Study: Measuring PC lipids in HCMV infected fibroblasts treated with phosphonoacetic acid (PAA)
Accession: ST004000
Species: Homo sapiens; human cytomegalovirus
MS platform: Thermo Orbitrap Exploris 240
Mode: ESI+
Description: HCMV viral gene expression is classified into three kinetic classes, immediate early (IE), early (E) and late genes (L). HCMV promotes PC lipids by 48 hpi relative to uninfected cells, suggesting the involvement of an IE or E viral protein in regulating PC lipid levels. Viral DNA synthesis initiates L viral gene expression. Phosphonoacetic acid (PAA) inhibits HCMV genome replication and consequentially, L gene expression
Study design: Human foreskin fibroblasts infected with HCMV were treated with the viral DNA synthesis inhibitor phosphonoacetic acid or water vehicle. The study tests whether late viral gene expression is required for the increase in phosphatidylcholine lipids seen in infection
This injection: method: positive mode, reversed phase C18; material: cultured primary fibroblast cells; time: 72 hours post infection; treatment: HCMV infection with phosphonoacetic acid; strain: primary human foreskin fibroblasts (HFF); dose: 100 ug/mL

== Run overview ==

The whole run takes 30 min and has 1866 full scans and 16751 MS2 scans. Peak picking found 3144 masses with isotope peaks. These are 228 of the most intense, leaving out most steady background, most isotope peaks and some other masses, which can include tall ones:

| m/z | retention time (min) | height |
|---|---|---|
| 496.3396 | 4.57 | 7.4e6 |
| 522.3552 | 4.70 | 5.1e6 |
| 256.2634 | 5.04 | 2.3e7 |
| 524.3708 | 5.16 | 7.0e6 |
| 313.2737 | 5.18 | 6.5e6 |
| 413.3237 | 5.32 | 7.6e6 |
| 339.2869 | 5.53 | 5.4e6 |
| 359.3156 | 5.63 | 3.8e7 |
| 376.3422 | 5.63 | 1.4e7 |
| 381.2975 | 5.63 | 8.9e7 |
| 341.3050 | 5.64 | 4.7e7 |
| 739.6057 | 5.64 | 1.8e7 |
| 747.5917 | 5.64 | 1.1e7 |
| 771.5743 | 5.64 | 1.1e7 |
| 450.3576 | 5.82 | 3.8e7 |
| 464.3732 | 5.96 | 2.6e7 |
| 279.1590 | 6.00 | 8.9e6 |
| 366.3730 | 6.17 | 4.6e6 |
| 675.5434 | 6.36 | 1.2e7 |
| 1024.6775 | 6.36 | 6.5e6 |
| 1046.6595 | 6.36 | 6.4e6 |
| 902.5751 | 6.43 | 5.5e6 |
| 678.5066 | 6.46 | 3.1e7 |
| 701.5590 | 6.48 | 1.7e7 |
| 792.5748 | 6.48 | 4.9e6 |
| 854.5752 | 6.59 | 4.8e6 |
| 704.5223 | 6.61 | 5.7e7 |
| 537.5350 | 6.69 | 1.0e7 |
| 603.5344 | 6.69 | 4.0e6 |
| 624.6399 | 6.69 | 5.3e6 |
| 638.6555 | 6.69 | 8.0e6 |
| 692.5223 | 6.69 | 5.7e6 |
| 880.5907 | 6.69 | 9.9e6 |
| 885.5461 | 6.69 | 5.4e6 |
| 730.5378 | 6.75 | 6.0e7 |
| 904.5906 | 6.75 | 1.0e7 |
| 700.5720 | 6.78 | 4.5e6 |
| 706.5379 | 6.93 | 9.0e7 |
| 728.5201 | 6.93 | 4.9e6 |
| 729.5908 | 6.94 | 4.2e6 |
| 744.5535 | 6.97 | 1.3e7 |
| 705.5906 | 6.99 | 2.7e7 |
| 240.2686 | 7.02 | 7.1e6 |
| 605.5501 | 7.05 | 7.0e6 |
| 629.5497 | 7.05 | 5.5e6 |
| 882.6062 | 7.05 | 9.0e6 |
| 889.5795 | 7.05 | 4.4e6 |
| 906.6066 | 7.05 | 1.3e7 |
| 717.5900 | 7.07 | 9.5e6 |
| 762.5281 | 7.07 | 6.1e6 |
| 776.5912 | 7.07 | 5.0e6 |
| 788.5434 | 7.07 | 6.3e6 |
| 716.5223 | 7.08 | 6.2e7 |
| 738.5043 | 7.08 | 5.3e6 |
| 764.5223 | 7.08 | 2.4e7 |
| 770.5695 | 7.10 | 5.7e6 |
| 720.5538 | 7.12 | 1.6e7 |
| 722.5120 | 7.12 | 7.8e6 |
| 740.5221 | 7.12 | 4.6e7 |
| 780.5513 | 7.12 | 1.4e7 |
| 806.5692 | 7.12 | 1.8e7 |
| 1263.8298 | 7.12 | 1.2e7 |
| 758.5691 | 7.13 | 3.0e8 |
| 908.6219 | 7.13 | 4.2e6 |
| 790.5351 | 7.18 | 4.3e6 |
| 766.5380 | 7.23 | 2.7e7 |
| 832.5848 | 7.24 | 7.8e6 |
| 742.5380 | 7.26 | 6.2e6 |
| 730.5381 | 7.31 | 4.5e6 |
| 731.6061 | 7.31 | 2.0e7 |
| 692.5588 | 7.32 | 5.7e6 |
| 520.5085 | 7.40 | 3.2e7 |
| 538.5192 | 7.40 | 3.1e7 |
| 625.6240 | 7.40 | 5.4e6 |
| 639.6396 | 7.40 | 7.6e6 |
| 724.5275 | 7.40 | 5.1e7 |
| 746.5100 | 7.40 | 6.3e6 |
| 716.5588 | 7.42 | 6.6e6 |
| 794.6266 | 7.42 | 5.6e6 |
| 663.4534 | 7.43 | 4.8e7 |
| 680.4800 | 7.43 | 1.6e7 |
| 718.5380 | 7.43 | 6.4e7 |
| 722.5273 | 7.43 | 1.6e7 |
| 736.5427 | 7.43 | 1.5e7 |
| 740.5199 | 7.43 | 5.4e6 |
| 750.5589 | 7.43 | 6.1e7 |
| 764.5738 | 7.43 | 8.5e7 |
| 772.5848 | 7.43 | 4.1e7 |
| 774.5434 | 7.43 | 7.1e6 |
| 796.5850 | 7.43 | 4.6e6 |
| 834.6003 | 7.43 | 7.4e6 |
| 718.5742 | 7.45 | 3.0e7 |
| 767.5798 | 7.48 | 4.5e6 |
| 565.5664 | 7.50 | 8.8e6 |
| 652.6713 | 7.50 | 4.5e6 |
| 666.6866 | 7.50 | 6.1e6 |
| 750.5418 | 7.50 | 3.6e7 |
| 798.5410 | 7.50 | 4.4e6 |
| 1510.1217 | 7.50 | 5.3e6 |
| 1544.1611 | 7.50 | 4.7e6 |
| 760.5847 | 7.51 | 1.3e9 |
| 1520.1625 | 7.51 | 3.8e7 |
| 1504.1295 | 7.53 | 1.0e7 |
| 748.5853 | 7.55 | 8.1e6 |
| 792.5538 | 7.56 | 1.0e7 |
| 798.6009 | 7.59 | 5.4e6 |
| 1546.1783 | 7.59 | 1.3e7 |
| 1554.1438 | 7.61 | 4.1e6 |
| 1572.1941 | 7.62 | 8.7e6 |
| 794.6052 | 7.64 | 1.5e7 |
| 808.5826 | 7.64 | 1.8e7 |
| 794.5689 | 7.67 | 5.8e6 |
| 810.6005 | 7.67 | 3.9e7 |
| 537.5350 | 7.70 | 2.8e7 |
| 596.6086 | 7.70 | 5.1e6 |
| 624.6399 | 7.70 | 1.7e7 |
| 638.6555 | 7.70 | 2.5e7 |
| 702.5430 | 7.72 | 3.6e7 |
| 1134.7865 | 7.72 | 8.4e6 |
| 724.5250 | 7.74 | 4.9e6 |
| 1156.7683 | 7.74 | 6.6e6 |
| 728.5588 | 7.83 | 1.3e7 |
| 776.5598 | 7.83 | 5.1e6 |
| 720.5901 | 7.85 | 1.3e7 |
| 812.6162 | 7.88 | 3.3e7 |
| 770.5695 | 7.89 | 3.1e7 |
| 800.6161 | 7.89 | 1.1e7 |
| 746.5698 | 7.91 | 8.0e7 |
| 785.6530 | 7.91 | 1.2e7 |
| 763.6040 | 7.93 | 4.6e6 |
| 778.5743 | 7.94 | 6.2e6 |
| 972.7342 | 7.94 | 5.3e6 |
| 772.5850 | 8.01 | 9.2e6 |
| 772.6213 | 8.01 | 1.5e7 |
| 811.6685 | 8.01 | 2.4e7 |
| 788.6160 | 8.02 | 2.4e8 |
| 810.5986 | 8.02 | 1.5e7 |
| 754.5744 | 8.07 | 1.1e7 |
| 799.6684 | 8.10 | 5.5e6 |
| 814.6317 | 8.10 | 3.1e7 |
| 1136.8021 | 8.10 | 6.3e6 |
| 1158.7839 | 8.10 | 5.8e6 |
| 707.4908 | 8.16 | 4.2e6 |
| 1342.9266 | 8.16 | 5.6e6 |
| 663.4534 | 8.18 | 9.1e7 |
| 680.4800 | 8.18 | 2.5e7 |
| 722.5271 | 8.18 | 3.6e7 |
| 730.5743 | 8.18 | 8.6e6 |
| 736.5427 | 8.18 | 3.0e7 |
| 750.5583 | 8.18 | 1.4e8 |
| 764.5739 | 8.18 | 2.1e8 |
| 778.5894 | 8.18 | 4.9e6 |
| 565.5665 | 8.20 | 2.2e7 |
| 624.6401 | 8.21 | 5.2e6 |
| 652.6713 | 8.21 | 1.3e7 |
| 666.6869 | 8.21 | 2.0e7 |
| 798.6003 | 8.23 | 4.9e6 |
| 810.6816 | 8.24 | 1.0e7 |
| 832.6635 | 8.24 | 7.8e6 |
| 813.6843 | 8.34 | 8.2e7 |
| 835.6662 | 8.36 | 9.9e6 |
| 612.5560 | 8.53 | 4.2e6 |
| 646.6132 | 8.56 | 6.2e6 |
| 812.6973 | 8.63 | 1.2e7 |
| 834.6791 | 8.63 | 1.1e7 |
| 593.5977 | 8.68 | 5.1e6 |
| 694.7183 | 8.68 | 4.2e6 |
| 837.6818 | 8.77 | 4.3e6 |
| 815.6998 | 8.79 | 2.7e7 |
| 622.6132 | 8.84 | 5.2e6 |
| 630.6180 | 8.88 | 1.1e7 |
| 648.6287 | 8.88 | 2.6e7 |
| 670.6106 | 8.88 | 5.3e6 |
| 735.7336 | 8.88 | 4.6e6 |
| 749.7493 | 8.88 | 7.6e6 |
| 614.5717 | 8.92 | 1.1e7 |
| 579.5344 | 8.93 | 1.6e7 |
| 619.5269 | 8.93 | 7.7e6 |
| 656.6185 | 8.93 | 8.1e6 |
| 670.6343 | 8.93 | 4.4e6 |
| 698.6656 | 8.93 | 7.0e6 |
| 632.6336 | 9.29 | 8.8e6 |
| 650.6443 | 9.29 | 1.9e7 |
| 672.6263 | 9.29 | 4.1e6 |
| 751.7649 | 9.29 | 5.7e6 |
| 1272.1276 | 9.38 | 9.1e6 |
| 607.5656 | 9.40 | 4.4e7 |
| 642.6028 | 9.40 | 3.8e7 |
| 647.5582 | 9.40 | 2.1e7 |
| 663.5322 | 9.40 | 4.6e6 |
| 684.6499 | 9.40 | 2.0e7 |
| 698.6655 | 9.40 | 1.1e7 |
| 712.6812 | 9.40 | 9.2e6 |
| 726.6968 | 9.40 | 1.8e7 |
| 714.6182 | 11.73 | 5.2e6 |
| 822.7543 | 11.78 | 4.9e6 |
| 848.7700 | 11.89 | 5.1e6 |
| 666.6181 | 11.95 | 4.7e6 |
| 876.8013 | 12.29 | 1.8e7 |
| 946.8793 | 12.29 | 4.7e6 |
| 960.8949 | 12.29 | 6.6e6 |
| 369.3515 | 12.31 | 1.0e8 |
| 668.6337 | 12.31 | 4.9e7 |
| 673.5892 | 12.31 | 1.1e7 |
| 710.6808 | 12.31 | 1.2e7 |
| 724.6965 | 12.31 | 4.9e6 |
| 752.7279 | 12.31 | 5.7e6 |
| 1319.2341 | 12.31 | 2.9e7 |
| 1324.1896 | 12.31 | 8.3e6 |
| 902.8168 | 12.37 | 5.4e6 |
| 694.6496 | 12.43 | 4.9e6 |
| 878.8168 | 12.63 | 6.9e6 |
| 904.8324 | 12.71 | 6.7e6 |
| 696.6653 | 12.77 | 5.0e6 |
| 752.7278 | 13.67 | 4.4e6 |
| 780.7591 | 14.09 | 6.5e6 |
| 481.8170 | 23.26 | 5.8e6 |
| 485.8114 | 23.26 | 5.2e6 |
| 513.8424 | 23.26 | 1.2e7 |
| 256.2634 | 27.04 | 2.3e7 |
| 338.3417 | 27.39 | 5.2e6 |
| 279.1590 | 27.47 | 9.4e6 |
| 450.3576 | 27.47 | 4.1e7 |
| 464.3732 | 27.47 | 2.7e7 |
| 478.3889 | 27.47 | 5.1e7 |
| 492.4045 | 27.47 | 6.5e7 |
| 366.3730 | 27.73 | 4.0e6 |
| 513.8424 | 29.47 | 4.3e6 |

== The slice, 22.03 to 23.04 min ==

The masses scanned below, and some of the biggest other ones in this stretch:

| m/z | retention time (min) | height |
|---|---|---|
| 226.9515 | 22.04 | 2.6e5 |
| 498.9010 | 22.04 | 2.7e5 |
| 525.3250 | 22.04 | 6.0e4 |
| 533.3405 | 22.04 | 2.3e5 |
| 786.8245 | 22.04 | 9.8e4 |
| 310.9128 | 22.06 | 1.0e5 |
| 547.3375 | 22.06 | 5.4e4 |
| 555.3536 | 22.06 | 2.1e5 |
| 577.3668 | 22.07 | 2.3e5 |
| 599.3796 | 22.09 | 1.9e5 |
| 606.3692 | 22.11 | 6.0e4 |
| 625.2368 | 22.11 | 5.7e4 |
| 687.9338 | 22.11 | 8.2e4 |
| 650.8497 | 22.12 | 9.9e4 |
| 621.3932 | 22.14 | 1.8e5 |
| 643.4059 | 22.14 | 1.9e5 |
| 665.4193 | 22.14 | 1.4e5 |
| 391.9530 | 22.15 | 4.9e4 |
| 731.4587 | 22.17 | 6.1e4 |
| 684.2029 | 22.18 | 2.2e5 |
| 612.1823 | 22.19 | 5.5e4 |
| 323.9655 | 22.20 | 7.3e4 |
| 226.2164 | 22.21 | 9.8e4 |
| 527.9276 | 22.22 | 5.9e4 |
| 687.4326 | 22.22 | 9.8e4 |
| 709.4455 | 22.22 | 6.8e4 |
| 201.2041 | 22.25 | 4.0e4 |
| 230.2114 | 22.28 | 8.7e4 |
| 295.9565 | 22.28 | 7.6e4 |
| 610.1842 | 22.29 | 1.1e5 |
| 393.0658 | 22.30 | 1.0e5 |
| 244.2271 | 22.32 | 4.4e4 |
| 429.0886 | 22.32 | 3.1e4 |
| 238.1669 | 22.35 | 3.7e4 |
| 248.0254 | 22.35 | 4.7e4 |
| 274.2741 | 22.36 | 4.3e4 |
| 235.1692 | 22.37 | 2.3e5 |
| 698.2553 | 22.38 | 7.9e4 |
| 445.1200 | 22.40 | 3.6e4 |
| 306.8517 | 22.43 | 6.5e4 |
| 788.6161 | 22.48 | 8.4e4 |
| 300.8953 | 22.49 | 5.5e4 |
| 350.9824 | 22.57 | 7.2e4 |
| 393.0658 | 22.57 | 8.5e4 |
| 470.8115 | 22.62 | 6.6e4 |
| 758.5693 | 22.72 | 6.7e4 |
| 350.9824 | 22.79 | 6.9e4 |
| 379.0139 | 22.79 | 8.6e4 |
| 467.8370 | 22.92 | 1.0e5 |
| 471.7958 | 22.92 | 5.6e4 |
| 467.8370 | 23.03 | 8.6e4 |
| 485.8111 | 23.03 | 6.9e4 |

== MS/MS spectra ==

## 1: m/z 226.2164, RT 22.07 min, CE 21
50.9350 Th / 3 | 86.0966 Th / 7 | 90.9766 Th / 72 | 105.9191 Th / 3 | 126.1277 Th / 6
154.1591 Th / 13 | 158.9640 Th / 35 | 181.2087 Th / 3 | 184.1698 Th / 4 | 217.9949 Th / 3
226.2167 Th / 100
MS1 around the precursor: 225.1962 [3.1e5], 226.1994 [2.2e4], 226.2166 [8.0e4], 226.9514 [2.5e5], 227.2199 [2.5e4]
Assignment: Composition C14H28NO+; not identified further. A better scan would help confirm this.

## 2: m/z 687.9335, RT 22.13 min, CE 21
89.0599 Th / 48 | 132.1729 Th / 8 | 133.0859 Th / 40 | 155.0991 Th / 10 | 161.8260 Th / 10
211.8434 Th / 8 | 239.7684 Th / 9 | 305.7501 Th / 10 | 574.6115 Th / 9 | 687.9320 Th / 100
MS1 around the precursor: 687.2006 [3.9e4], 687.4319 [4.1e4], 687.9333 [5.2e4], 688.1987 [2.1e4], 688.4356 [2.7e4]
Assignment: No annotation. The spectrum may be mixed.

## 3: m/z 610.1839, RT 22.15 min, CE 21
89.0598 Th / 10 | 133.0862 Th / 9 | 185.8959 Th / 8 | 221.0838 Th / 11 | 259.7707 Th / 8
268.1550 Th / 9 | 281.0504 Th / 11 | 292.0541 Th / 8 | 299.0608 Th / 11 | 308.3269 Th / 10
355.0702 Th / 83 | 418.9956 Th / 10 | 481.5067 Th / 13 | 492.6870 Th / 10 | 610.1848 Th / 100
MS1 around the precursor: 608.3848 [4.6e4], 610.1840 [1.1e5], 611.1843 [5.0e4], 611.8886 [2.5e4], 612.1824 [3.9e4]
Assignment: Not annotated.

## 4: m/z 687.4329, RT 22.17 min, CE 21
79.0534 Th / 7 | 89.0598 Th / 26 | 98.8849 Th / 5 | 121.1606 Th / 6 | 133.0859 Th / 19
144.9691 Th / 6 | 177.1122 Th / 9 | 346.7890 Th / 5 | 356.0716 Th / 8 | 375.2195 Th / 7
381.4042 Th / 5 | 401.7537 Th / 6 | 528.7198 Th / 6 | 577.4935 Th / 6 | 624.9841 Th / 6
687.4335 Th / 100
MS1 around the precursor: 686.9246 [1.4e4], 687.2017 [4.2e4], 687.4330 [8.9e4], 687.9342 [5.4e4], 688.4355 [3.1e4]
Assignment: Unknown. The spectrum may be mixed.

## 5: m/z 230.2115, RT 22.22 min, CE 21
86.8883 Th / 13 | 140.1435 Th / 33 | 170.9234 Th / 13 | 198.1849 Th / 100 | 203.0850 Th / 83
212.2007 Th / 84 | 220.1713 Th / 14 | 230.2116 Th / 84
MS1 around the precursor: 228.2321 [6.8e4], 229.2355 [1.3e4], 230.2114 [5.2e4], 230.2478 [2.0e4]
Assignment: Tentative composition C13H28NO2+. Confidence 0.78.
Peak assignments:
- 230.2116 = C13H28NO2+ precursor
- 212.2007 = C13H26NO+ loss of H2O
- 198.1849 = C12H24NO+ loss of CH4O
- 140.1435 = C9H18N+ loss of C4H10O2

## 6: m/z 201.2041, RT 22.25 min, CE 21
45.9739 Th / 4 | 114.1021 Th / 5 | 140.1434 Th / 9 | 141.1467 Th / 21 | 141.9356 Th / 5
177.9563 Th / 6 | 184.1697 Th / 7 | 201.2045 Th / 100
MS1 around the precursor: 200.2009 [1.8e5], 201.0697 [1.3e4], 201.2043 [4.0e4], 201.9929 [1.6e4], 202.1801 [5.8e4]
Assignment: Composition C12H26NO+; not identified further. What was isolated is the M+1 isotope of that ion.

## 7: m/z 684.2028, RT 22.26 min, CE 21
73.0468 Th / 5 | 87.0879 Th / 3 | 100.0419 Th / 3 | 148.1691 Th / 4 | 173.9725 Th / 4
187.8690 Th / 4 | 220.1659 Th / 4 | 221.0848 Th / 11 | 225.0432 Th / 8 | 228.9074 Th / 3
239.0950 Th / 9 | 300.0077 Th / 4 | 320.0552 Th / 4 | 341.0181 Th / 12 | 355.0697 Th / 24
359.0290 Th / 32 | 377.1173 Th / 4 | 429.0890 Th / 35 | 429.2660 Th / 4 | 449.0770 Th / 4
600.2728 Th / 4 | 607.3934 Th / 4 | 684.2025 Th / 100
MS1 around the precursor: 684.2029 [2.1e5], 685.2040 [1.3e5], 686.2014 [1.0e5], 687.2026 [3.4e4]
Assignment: Likely siloxane background ion. Confidence 0.95.

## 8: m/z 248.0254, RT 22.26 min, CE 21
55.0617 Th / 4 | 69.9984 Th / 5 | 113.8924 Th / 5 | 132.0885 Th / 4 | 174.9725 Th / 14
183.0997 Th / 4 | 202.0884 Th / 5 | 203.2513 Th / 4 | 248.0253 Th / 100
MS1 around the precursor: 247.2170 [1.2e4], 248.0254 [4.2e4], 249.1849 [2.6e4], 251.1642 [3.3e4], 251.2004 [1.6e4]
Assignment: Tentative composition C8H11ClN3O2S+. A better scan would help confirm this.

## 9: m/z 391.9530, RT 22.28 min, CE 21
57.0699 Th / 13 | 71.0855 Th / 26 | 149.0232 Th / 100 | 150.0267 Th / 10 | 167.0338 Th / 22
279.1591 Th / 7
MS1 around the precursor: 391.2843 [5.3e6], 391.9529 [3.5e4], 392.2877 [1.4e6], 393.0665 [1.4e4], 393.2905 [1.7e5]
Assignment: Unknown. The spectrum may be mixed.

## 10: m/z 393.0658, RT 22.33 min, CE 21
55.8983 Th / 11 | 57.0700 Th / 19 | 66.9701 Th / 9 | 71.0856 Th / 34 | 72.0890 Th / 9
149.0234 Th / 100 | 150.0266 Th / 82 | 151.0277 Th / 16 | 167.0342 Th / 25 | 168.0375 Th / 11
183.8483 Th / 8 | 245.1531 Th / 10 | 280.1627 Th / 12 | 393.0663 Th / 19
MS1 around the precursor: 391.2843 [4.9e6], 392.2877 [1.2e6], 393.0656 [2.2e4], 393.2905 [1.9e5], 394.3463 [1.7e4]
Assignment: Unknown. The spectrum may be mixed.

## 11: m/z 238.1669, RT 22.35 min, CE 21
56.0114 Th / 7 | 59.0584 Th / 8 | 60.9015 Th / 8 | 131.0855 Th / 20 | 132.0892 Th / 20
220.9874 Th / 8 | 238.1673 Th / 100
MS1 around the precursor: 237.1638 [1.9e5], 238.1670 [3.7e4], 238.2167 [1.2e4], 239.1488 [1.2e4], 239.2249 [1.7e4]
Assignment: Tentative composition C18H21+. What was isolated is the M+1 isotope of that ion.

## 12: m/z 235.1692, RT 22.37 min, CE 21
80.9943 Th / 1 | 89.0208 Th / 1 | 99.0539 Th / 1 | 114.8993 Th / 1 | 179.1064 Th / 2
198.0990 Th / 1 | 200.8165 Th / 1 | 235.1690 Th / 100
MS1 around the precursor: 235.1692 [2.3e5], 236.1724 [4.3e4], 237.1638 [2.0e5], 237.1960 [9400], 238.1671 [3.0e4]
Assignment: C15H23O2+; most likely C15H22O2 as [M+H]+. No structure assigned.

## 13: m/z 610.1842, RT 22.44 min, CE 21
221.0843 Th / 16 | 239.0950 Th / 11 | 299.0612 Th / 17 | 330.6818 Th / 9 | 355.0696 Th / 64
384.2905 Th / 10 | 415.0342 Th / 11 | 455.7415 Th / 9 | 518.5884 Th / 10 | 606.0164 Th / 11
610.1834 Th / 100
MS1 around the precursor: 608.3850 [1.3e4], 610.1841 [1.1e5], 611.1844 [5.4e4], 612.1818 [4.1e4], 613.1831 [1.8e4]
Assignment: Likely siloxane background ion. A better scan would help confirm this. Confidence 0.93.

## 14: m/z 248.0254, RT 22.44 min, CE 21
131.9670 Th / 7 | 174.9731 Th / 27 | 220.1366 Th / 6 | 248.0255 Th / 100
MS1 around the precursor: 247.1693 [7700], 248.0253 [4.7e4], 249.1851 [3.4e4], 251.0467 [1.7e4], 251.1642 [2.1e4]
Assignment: [M+H]+ of C8H10ClN3O2S, probably Thiamethoxam urea, CN1COCN(Cc2cnc(Cl)s2)C1=O. A better scan would help confirm this. Confidence 0.71.
Structure candidates for C8H10ClN3O2S [M+H]+, most likely first:
- Thiamethoxam urea, CN1COCN(Cc2cnc(Cl)s2)C1=O, p=0.71
- none of these, p=0.29
Peak assignments:
- 248.0255 = C8H11ClN3O2S+ precursor
- 174.9731 = C5H4ClN2OS+ loss of C3H7NO
- 131.9670 = C4H3ClNS+ (*Cc1cnc(Cl)s1)

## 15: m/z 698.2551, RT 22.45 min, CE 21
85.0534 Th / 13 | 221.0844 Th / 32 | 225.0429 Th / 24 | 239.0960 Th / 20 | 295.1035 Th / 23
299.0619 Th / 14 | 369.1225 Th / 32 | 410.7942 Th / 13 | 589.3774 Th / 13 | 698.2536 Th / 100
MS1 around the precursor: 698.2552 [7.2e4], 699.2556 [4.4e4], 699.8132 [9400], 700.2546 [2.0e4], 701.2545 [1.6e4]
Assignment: Likely siloxane background ion. A better scan would help confirm this. Confidence 0.93.

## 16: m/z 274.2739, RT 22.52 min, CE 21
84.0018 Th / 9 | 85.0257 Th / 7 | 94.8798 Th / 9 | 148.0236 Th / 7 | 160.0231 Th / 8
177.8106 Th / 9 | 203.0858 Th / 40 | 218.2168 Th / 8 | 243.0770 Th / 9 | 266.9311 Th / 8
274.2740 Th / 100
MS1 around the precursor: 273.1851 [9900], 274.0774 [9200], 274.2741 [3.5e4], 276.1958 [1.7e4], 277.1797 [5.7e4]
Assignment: Tentative composition C16H36NO2+. A better scan would help confirm this.

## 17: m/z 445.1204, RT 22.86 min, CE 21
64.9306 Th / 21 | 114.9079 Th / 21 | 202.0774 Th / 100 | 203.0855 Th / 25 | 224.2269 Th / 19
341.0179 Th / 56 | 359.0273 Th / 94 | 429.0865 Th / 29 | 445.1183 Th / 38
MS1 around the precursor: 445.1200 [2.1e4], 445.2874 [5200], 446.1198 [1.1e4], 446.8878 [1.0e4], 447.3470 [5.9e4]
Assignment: Likely siloxane background ion. Confidence 0.95.

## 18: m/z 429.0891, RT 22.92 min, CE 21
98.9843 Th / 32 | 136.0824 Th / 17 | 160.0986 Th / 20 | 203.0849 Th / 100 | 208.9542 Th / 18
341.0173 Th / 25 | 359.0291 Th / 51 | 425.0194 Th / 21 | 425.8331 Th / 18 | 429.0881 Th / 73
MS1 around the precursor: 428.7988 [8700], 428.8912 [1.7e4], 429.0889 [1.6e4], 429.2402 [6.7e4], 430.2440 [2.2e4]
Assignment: Likely siloxane background ion. A better scan would help confirm this. Confidence 0.93. The spectrum may be mixed.

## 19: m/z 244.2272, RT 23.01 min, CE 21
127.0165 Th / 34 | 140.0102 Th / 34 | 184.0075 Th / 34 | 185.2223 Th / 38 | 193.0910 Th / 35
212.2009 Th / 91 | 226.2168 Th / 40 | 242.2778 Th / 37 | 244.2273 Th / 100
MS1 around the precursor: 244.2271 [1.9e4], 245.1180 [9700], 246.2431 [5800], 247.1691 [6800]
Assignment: Tentative composition C14H30NO2+.

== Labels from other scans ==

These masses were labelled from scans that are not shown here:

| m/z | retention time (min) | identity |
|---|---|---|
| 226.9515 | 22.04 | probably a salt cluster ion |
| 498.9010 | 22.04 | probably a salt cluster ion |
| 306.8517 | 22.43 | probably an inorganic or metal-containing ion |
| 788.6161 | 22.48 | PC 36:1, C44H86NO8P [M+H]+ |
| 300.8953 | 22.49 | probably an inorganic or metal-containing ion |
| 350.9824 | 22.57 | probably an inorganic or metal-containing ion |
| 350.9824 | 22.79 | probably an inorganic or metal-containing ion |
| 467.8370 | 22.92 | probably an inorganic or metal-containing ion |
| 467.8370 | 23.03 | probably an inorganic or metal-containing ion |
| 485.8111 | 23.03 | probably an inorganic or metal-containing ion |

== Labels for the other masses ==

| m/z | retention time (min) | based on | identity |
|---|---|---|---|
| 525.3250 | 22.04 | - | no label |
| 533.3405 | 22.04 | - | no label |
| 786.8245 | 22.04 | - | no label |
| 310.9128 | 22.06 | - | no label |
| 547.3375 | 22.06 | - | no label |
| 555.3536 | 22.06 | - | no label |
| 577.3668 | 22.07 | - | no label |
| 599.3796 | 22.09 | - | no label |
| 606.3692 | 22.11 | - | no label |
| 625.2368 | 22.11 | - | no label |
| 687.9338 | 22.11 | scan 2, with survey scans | probably an isotope peak of 687.4326 |
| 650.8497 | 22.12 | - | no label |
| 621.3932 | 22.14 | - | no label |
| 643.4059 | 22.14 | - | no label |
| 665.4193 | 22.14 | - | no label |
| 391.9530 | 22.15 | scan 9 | no label |
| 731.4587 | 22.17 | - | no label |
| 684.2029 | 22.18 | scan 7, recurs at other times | probably a siloxane background ion (perhaps background, or a peak's tail) |
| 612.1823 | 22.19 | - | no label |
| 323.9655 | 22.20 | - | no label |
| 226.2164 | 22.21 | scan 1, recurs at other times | probably C14H28NO+ (perhaps background, or a peak's tail) |
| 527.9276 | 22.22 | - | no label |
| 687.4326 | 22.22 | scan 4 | no label |
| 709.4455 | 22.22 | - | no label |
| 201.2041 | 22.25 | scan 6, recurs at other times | perhaps an isotope peak of C12H26NO+ (perhaps background, or a peak's tail) |
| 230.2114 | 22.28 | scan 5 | tentatively C13H28NO2+ |
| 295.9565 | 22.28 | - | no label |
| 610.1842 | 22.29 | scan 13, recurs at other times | probably a siloxane background ion (perhaps background, or a peak's tail) |
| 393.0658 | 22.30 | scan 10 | no label |
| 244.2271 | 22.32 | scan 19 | tentatively C14H30NO2+ |
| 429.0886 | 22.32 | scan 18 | probably a siloxane background ion |
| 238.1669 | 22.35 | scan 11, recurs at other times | perhaps an isotope peak of C18H21+ (perhaps background, or a peak's tail) |
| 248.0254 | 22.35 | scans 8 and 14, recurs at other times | likely Thiamethoxam urea, C8H10ClN3O2S [M+H]+ (perhaps background, or a peak's tail) |
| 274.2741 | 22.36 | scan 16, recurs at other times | tentatively C16H36NO2+ (perhaps background, or a peak's tail) |
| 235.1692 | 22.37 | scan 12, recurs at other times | probably C15H22O2 [M+H]+ (perhaps background, or a peak's tail) |
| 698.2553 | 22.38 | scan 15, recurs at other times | probably a siloxane background ion (perhaps background, or a peak's tail) |
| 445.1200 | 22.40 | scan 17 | probably a siloxane background ion |
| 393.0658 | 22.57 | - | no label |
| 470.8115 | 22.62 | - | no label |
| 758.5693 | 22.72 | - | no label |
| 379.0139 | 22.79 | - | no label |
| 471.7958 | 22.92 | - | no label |